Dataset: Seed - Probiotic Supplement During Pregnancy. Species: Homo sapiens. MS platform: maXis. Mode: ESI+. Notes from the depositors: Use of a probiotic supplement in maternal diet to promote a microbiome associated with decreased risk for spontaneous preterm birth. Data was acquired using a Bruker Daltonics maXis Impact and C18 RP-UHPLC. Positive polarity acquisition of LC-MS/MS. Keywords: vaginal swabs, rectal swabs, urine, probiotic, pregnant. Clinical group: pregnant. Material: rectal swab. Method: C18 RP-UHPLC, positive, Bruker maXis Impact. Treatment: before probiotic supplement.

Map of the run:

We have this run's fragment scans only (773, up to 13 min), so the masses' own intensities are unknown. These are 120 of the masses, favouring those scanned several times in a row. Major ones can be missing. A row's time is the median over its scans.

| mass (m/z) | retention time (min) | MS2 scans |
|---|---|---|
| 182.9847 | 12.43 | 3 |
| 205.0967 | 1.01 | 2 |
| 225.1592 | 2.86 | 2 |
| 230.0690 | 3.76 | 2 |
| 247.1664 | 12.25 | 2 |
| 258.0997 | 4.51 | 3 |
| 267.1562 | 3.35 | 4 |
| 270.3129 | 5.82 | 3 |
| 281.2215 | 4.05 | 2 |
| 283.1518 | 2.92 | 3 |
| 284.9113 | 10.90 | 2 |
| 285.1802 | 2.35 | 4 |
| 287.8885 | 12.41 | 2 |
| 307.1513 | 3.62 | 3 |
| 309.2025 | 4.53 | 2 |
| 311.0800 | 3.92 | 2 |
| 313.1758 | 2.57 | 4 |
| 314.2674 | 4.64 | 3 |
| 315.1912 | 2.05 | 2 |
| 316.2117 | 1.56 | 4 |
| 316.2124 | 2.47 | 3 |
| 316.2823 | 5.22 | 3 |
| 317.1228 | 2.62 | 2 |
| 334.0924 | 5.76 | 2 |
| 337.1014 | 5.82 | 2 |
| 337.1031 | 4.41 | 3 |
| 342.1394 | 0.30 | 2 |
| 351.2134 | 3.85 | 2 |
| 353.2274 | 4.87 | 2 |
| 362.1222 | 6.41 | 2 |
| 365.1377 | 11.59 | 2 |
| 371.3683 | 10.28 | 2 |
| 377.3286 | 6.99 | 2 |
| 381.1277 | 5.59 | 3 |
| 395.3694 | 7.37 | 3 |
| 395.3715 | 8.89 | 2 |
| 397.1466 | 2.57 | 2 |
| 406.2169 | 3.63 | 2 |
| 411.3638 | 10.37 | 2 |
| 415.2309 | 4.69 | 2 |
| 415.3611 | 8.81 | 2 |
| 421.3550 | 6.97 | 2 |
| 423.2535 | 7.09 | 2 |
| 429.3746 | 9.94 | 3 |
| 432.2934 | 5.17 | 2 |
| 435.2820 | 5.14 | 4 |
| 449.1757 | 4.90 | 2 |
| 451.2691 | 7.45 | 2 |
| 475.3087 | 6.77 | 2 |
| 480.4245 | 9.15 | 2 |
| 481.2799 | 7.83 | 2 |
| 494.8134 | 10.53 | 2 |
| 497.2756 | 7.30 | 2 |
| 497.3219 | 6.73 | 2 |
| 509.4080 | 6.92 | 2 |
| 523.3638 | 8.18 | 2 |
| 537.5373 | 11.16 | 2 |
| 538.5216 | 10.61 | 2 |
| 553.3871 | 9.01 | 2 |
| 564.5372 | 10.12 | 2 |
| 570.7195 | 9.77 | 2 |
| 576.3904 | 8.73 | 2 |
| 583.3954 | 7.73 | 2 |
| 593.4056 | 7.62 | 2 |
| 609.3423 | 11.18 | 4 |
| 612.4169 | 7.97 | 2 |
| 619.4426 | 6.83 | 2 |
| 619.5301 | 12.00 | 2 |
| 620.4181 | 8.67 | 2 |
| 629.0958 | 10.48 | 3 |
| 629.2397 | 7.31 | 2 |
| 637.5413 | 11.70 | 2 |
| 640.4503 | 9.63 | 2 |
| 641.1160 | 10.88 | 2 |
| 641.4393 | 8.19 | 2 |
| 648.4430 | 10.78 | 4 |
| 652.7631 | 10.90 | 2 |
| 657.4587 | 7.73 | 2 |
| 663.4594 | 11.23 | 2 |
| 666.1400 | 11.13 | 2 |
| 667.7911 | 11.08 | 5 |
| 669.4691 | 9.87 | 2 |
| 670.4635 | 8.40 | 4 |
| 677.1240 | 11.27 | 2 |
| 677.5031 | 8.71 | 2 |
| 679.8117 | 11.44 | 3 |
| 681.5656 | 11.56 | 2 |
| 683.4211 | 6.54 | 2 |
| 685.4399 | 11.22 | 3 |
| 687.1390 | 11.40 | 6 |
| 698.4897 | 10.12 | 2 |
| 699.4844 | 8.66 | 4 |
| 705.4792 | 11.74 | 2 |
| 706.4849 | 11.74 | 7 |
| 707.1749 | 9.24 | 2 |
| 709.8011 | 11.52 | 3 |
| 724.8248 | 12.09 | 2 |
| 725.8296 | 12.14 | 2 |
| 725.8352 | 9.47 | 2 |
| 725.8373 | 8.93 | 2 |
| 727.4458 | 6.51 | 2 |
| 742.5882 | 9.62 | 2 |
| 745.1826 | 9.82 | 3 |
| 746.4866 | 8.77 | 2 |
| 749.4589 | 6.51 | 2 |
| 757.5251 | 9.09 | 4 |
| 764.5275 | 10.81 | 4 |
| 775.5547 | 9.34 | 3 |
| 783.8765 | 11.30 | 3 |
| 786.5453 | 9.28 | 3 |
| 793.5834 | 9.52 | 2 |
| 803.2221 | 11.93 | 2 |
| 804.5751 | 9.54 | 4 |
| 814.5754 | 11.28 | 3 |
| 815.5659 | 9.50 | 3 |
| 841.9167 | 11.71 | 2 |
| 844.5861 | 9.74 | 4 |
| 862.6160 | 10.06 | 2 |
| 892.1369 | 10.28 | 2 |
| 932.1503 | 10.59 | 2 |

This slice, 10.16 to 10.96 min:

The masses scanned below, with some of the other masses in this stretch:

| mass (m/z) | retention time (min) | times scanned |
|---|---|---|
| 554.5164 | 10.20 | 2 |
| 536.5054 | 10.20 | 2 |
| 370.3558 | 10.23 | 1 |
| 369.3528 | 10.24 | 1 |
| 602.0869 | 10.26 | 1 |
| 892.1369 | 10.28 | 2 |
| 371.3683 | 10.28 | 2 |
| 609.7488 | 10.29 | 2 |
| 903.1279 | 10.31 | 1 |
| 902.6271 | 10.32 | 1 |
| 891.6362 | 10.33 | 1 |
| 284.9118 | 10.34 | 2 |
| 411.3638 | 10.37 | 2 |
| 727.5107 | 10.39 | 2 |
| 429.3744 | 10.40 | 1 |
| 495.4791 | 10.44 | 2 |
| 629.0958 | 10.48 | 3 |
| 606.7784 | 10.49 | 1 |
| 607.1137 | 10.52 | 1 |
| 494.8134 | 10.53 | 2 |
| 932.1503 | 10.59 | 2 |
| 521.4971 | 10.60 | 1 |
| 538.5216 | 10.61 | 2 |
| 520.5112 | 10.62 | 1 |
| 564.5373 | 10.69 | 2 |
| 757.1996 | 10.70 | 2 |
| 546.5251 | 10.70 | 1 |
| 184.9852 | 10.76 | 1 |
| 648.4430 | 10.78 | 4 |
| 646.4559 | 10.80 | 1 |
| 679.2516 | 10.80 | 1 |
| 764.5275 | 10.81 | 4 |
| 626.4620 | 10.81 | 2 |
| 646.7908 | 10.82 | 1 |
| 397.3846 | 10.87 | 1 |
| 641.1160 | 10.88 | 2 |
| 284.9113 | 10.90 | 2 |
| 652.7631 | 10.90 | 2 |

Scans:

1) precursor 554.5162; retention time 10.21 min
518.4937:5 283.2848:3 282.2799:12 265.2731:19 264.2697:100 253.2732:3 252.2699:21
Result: C34H68NO4+; most likely C34H67NO4 as [M+H]+. No structure assigned. Confidence 1.00. Class: Sphingolipids.
Peaks:
518.4937 C34H64NO2+ loss of 2 H2O
282.2799 C18H36NO+
264.2697 C18H34N+
252.2699 C17H34N+

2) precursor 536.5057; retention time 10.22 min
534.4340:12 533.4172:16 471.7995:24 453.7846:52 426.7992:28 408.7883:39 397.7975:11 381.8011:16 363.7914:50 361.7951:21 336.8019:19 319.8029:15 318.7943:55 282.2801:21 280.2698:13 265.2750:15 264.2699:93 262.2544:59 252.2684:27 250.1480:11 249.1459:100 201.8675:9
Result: Appears at about the same time as scan 1, and the two masses fit one molecule, C34H67NO4, as [M+H]+ there and [M+H-H2O]+ here. From this scan alone: Cer 34:2;O2, C34H65NO3, [M+H]+; ceramide by its class-specific fragments.
Peaks:
282.2801 C18H36NO+
264.2699 C18H34N+
262.2544 C18H32N+
252.2684 C17H34N+

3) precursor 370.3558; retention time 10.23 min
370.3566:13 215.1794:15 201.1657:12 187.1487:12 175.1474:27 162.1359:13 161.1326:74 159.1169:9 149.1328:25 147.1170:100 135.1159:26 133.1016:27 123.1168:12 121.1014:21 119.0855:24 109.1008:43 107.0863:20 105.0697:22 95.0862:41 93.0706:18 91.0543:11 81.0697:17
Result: C27H45+; most likely C27H48O2 as [M+H-2H2O]+. No structure assigned. What was isolated is the M+1 isotope of that ion. Confidence 0.73.

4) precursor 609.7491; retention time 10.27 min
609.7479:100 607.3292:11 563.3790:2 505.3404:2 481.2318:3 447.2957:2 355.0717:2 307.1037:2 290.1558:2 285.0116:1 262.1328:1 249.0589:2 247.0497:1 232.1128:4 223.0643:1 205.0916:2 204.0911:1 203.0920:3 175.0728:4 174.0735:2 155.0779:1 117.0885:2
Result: Likely siloxane background ion. This scan alone may not settle the call. Confidence 0.93.

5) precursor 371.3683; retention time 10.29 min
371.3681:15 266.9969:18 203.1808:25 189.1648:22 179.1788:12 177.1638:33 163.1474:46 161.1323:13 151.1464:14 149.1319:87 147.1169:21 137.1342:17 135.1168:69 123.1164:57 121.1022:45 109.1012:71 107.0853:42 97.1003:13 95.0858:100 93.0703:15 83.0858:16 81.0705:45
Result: Ion formula C27H47+; adduct and structure open. Confidence 1.00. Class: Steroids and steroid derivatives.
Peaks:
371.3681 precursor
203.1808 C15H23+
189.1648 C14H21+
179.1788 C13H23+
177.1638 C13H21+
163.1474 C12H19+
161.1323 C12H17+
151.1464 C11H19+
149.1319 C11H17+
147.1169 C11H15+
137.1342 C10H17+
135.1168 C10H15+
123.1164 C9H15+
121.1022 C9H13+
109.1012 C8H13+
107.0853 C8H11+
97.1003 C7H13+
95.0858 C7H11+
93.0703 C7H9+
83.0858 C6H11+
81.0705 C6H9+

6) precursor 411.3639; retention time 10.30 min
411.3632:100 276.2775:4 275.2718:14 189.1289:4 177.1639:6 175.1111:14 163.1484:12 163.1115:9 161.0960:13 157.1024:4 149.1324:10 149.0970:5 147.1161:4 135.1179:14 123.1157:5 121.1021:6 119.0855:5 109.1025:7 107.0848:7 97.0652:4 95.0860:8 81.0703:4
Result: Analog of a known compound (CC(C)CCCC(C)C1CCC2C3=CC=C4CC(=O)CCC4(C)C3CCC21C); mass difference +28.0313, +C2H4. (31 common, 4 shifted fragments) So [M+H]+ of C29H46O. The formula is firmer than the structure.
Peaks:
411.3632 precursor
275.2718 C20H35+
189.1289 C13H17O+
177.1639 C13H21+
175.1111 C12H15O+
163.1484 C12H19+
163.1115 C11H15O+
161.0960 C11H13O+
157.1024 C12H13+
149.1324 C11H17+
149.0970 C10H13O+
147.1161 C11H15+
135.1179 C10H15+
123.1157 C9H15+
121.1021 C9H13+
119.0855 C9H11+
109.1025 C8H13+
107.0848 C8H11+
97.0652 C6H9O+
95.0860 C7H11+

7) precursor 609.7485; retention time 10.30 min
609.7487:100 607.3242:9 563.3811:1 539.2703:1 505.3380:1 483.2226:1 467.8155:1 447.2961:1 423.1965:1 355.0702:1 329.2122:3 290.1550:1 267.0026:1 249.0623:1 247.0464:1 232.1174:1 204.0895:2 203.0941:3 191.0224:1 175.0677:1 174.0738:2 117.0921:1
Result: Likely siloxane background ion. This scan alone may not settle the call. Confidence 0.93.

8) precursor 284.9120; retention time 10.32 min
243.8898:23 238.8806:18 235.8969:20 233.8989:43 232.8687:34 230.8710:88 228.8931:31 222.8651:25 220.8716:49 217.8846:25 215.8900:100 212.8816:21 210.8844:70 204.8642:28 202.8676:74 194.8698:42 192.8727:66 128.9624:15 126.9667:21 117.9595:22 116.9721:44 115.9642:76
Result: Likely inorganic or metal-containing ion. Confidence 0.80.

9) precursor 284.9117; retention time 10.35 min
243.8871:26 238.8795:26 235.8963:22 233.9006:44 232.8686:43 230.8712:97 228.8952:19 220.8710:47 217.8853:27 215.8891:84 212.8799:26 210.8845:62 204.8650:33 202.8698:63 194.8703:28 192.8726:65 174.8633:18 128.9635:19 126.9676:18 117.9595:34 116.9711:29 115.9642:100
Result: Likely inorganic or metal-containing ion. Confidence 0.80.

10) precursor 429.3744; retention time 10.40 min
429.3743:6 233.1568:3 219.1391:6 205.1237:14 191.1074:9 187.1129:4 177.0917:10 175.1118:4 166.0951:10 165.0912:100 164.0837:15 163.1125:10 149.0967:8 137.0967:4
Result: C29H49O2+; most likely C29H48O2 as [M+H]+. No structure assigned. Confidence 0.74. Class: Prenol lipids.
Peaks:
429.3743 precursor
219.1391 C14H19O2+
205.1237 C13H17O2+
191.1074 C12H15O2+
177.0917 C11H13O2+
165.0912 C10H13O2+
163.1125 C11H15O+
149.0967 C10H13O+

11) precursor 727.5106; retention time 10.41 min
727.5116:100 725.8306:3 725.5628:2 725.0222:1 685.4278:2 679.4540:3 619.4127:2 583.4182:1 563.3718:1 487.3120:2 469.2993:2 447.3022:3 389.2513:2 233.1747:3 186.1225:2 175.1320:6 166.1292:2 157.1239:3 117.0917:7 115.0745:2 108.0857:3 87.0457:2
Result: Low-mass fragments fit 157.1239 C9H17O2+, 87.0457 C4H7O2+.

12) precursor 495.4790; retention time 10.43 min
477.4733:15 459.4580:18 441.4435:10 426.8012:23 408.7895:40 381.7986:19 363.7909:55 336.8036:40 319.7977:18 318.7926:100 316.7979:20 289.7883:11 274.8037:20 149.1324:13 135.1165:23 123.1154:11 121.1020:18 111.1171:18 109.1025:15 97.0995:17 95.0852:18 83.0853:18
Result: Precursor loses 2 H2O to 459.4580, 3 H2O to 441.4435. Low-mass fragments fit 121.1020 C9H13+, 111.1171 C8H15+, 109.1025 C8H13+, 97.0995 C7H13+, 83.0853 C6H11+.

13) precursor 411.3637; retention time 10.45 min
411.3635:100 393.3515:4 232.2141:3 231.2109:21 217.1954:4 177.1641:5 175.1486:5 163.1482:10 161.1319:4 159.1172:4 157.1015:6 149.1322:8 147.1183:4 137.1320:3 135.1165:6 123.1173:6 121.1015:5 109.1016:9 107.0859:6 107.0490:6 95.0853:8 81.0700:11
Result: Ion formula C29H47O+; adduct and structure open. Confidence 0.97. Class: Steroids and steroid derivatives. This scan alone may not settle the call.
Peaks:
411.3635 precursor
393.3515 C29H45+ loss of H2O
231.2109 C17H27+
217.1954 C16H25+
177.1641 C13H21+
175.1486 C13H19+
163.1482 C12H19+
161.1319 C12H17+
159.1172 C12H15+
157.1015 C12H13+
149.1322 C11H17+
147.1183 C11H15+
137.1320 C10H17+
135.1165 C10H15+
123.1173 C9H15+
121.1015 C9H13+
109.1016 C8H13+
107.0859 C8H11+
107.0490 C7H7O+
95.0853 C7H11+
81.0700 C6H9+
Candidates for C29H46O [M+H]+, with the chance of each:
Stigmasta-4,6-dien-3-one, CCC(CCC(C)C1CCC2C3C=CC4=CC(=O)CCC4(C)C3CCC12C)C(C)C 32%
Stigmasta-3,5-dien-7-one, CCC(CCC(C)C1CCC2C3C(=O)C=C4C=CCCC4(C)C3CCC12C)C(C)C 5%
something else 63%

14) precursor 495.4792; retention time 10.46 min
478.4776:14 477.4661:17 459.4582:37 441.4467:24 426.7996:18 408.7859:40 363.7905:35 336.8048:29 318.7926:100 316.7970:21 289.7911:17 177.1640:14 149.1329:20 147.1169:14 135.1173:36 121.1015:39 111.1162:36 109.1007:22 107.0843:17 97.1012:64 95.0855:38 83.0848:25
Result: Precursor loses H2O to 477.4661, 2 H2O to 459.4582, 3 H2O to 441.4467. Low-mass fragments fit 149.1329 C11H17+, 135.1173 C10H15+, 111.1162 C8H15+, 97.1012 C7H13+, 83.0848 C6H11+.

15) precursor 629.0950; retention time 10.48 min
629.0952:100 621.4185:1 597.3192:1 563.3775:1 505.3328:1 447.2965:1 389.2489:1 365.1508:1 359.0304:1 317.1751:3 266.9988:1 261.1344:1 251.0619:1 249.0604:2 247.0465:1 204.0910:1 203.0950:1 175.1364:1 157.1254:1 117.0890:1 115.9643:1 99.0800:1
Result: Likely siloxane background ion. This scan alone may not settle the call. Confidence 0.93.

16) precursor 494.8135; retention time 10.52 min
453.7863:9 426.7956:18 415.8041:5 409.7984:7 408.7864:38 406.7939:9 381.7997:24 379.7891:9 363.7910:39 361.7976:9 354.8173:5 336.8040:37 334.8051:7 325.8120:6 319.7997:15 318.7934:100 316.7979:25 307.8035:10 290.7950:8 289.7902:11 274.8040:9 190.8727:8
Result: Likely inorganic or metal-containing ion. Confidence 0.80.

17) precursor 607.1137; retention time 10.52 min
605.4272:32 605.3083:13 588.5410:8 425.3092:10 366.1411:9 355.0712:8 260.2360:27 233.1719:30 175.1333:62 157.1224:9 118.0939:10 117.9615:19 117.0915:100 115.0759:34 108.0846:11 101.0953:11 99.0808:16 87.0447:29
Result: Candidate ion formulas, none certain: C16H32O22P+ 0.10. Low-mass fragments fit 87.0447 C4H7O2+.

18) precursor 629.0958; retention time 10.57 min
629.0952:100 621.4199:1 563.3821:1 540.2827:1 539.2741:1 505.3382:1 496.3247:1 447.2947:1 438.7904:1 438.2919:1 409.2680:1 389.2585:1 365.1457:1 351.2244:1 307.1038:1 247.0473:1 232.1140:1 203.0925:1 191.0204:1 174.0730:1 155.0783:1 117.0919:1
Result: Likely siloxane background ion. This scan alone may not settle the call. Confidence 0.93.

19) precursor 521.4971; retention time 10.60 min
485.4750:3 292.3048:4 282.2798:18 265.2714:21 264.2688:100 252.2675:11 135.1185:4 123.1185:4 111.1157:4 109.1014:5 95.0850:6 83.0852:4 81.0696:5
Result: Ion formula probably C34H65O3+. This ion alone may not settle the call. Some main peaks are unassigned, so the spectrum may be mixed.

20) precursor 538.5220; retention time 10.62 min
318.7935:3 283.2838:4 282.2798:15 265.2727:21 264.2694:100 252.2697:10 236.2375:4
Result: [M+H]+ of Cer 18:1;O2/16:0, C34H67NO3 (rule-based lipid annotation). Double-bond positions are not determined.
Peaks:
282.2798 C18H36NO+
264.2694 C18H34N+
252.2697 C17H34N+
236.2375 C16H30N+

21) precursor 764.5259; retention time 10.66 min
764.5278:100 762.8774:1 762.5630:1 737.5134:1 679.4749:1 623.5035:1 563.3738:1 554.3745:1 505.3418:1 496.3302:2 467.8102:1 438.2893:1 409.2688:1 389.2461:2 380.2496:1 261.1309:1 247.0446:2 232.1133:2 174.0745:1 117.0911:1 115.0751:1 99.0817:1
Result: phosphatidylethanolamine; PE 38:6; C43H74NO8P; [M+H]+. Sum composition; the individual chains are not resolved.
Peaks:
764.5278 precursor
737.5134 C42H74O8P+ loss of HCN
679.4749 C39H68O7P+ loss of C4H7NO
623.5035 C41H67O4+
563.3738 C29H56O8P+
505.3418 C30H50O4P+
232.1133 C17H14N+
174.0745 C7H12NO4+
117.0911 C6H13O2+
115.0751 C6H11O2+
99.0817 C6H11O+

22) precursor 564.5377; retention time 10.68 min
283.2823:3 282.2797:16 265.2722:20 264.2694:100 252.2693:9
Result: [M+H]+ of Cer 18:1;O2/18:1, C36H69NO3 (rule-based lipid annotation).
Peaks:
282.2797 C18H36NO+
264.2694 C18H34N+
252.2693 C17H34N+

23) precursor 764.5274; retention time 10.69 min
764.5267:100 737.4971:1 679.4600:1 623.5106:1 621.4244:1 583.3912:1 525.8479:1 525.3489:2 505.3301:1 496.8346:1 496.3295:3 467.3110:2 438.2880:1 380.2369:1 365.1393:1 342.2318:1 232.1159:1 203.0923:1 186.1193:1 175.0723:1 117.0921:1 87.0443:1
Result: [M+H]+ of PE 38:6, C43H74NO8P (rule-based lipid annotation).
Peaks:
764.5267 precursor
621.4244 C36H62O6P+
525.3489 C26H54O8P+
505.3301 C26H50O7P+
232.1159 C10H18NO5+
203.0923 C9H15O5+
117.0921 C6H13O2+
87.0443 C4H7O2+

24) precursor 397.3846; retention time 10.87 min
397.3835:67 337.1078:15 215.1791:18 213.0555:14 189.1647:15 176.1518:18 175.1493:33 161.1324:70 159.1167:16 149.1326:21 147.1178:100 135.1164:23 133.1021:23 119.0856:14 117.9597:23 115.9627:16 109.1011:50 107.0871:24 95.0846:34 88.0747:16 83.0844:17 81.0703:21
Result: Ion formula probably C29H49+. Confidence 0.87.
Peaks:
397.3835 precursor
215.1791 C16H23+
189.1647 C14H21+
175.1493 C13H19+
161.1324 C12H17+
159.1167 C12H15+
149.1326 C11H17+
147.1178 C11H15+
135.1164 C10H15+
133.1021 C10H13+
119.0856 C9H11+
109.1011 C8H13+
107.0871 C8H11+
95.0846 C7H11+
83.0844 C6H11+
81.0703 C6H9+

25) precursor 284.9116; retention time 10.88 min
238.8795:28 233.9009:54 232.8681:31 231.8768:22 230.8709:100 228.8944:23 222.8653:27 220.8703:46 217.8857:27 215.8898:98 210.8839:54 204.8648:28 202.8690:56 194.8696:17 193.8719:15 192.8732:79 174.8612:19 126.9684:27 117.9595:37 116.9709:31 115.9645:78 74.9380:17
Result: Likely inorganic or metal-containing ion. Confidence 0.80.

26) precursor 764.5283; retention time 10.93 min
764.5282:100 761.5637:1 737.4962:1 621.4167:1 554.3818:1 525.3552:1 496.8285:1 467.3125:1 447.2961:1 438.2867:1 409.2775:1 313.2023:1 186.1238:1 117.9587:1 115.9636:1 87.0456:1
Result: Ion formula probably C43H75NO8P+.
Peaks:
764.5282 precursor
313.2023 C17H29O5+
87.0456 C4H7O2+

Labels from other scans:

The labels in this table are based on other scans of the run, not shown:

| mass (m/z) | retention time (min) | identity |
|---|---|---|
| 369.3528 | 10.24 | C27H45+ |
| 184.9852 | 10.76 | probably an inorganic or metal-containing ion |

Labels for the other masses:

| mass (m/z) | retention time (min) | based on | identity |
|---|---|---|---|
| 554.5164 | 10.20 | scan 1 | probably C34H67NO4 [M+H]+ |
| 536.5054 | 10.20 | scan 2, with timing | Cer 34:2;O2, C34H65NO3 [M+H]+, though it may just be [M+H-H2O]+ of the molecule that gives 554.5164 (C34H67NO4) |
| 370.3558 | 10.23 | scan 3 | perhaps an isotope peak of C27H45+ |
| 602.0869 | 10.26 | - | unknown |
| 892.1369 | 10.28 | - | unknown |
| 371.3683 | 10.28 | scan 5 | C27H47+ |
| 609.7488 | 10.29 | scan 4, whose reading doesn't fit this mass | unknown |
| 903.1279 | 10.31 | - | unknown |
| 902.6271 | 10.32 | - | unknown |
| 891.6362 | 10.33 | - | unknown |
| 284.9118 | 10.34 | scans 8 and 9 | probably an inorganic or metal-containing ion |
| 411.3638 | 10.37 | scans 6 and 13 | probably C29H46O [M+H]+ |
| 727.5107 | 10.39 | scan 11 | unknown |
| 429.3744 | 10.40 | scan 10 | probably C29H48O2 [M+H]+ |
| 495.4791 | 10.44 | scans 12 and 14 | unknown |
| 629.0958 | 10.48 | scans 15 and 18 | probably a siloxane background ion |
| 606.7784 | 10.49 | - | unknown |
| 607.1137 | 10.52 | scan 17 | unknown |
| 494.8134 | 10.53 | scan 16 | probably an inorganic or metal-containing ion |
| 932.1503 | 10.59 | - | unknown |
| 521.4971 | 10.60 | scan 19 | tentatively C34H65O3+ (the spectrum may be mixed) |
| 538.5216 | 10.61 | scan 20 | Cer 18:1;O2/16:0, C34H67NO3 [M+H]+ |
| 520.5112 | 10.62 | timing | probably [M+H-H2O]+ of the molecule that gives 538.5216 (Cer 18:1;O2/16:0) |
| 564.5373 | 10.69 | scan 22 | Cer 18:1;O2/18:1, C36H69NO3 [M+H]+ |
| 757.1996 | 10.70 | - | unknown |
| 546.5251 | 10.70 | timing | probably [M+H-H2O]+ of the molecule that gives 564.5373 (Cer 18:1;O2/18:1) |
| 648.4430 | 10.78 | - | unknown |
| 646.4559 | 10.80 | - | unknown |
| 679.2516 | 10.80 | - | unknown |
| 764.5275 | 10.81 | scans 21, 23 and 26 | PE 38:6, C43H74NO8P [M+H]+ |
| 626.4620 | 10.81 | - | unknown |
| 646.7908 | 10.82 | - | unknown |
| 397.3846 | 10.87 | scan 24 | tentatively C29H49+ |
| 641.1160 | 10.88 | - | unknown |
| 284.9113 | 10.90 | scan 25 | probably an inorganic or metal-containing ion |
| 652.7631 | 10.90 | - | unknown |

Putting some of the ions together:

- At 10.61 min, 2 masses probably come from one molecule, Cer 18:1;O2/16:0 (C34H67NO3): 538.5216 [M+H]+ and 520.5112 [M+H-H2O]+.
- At 10.69 min, 2 masses probably come from one molecule, Cer 18:1;O2/18:1 (C36H69NO3): 564.5373 [M+H]+ and 546.5251 [M+H-H2O]+.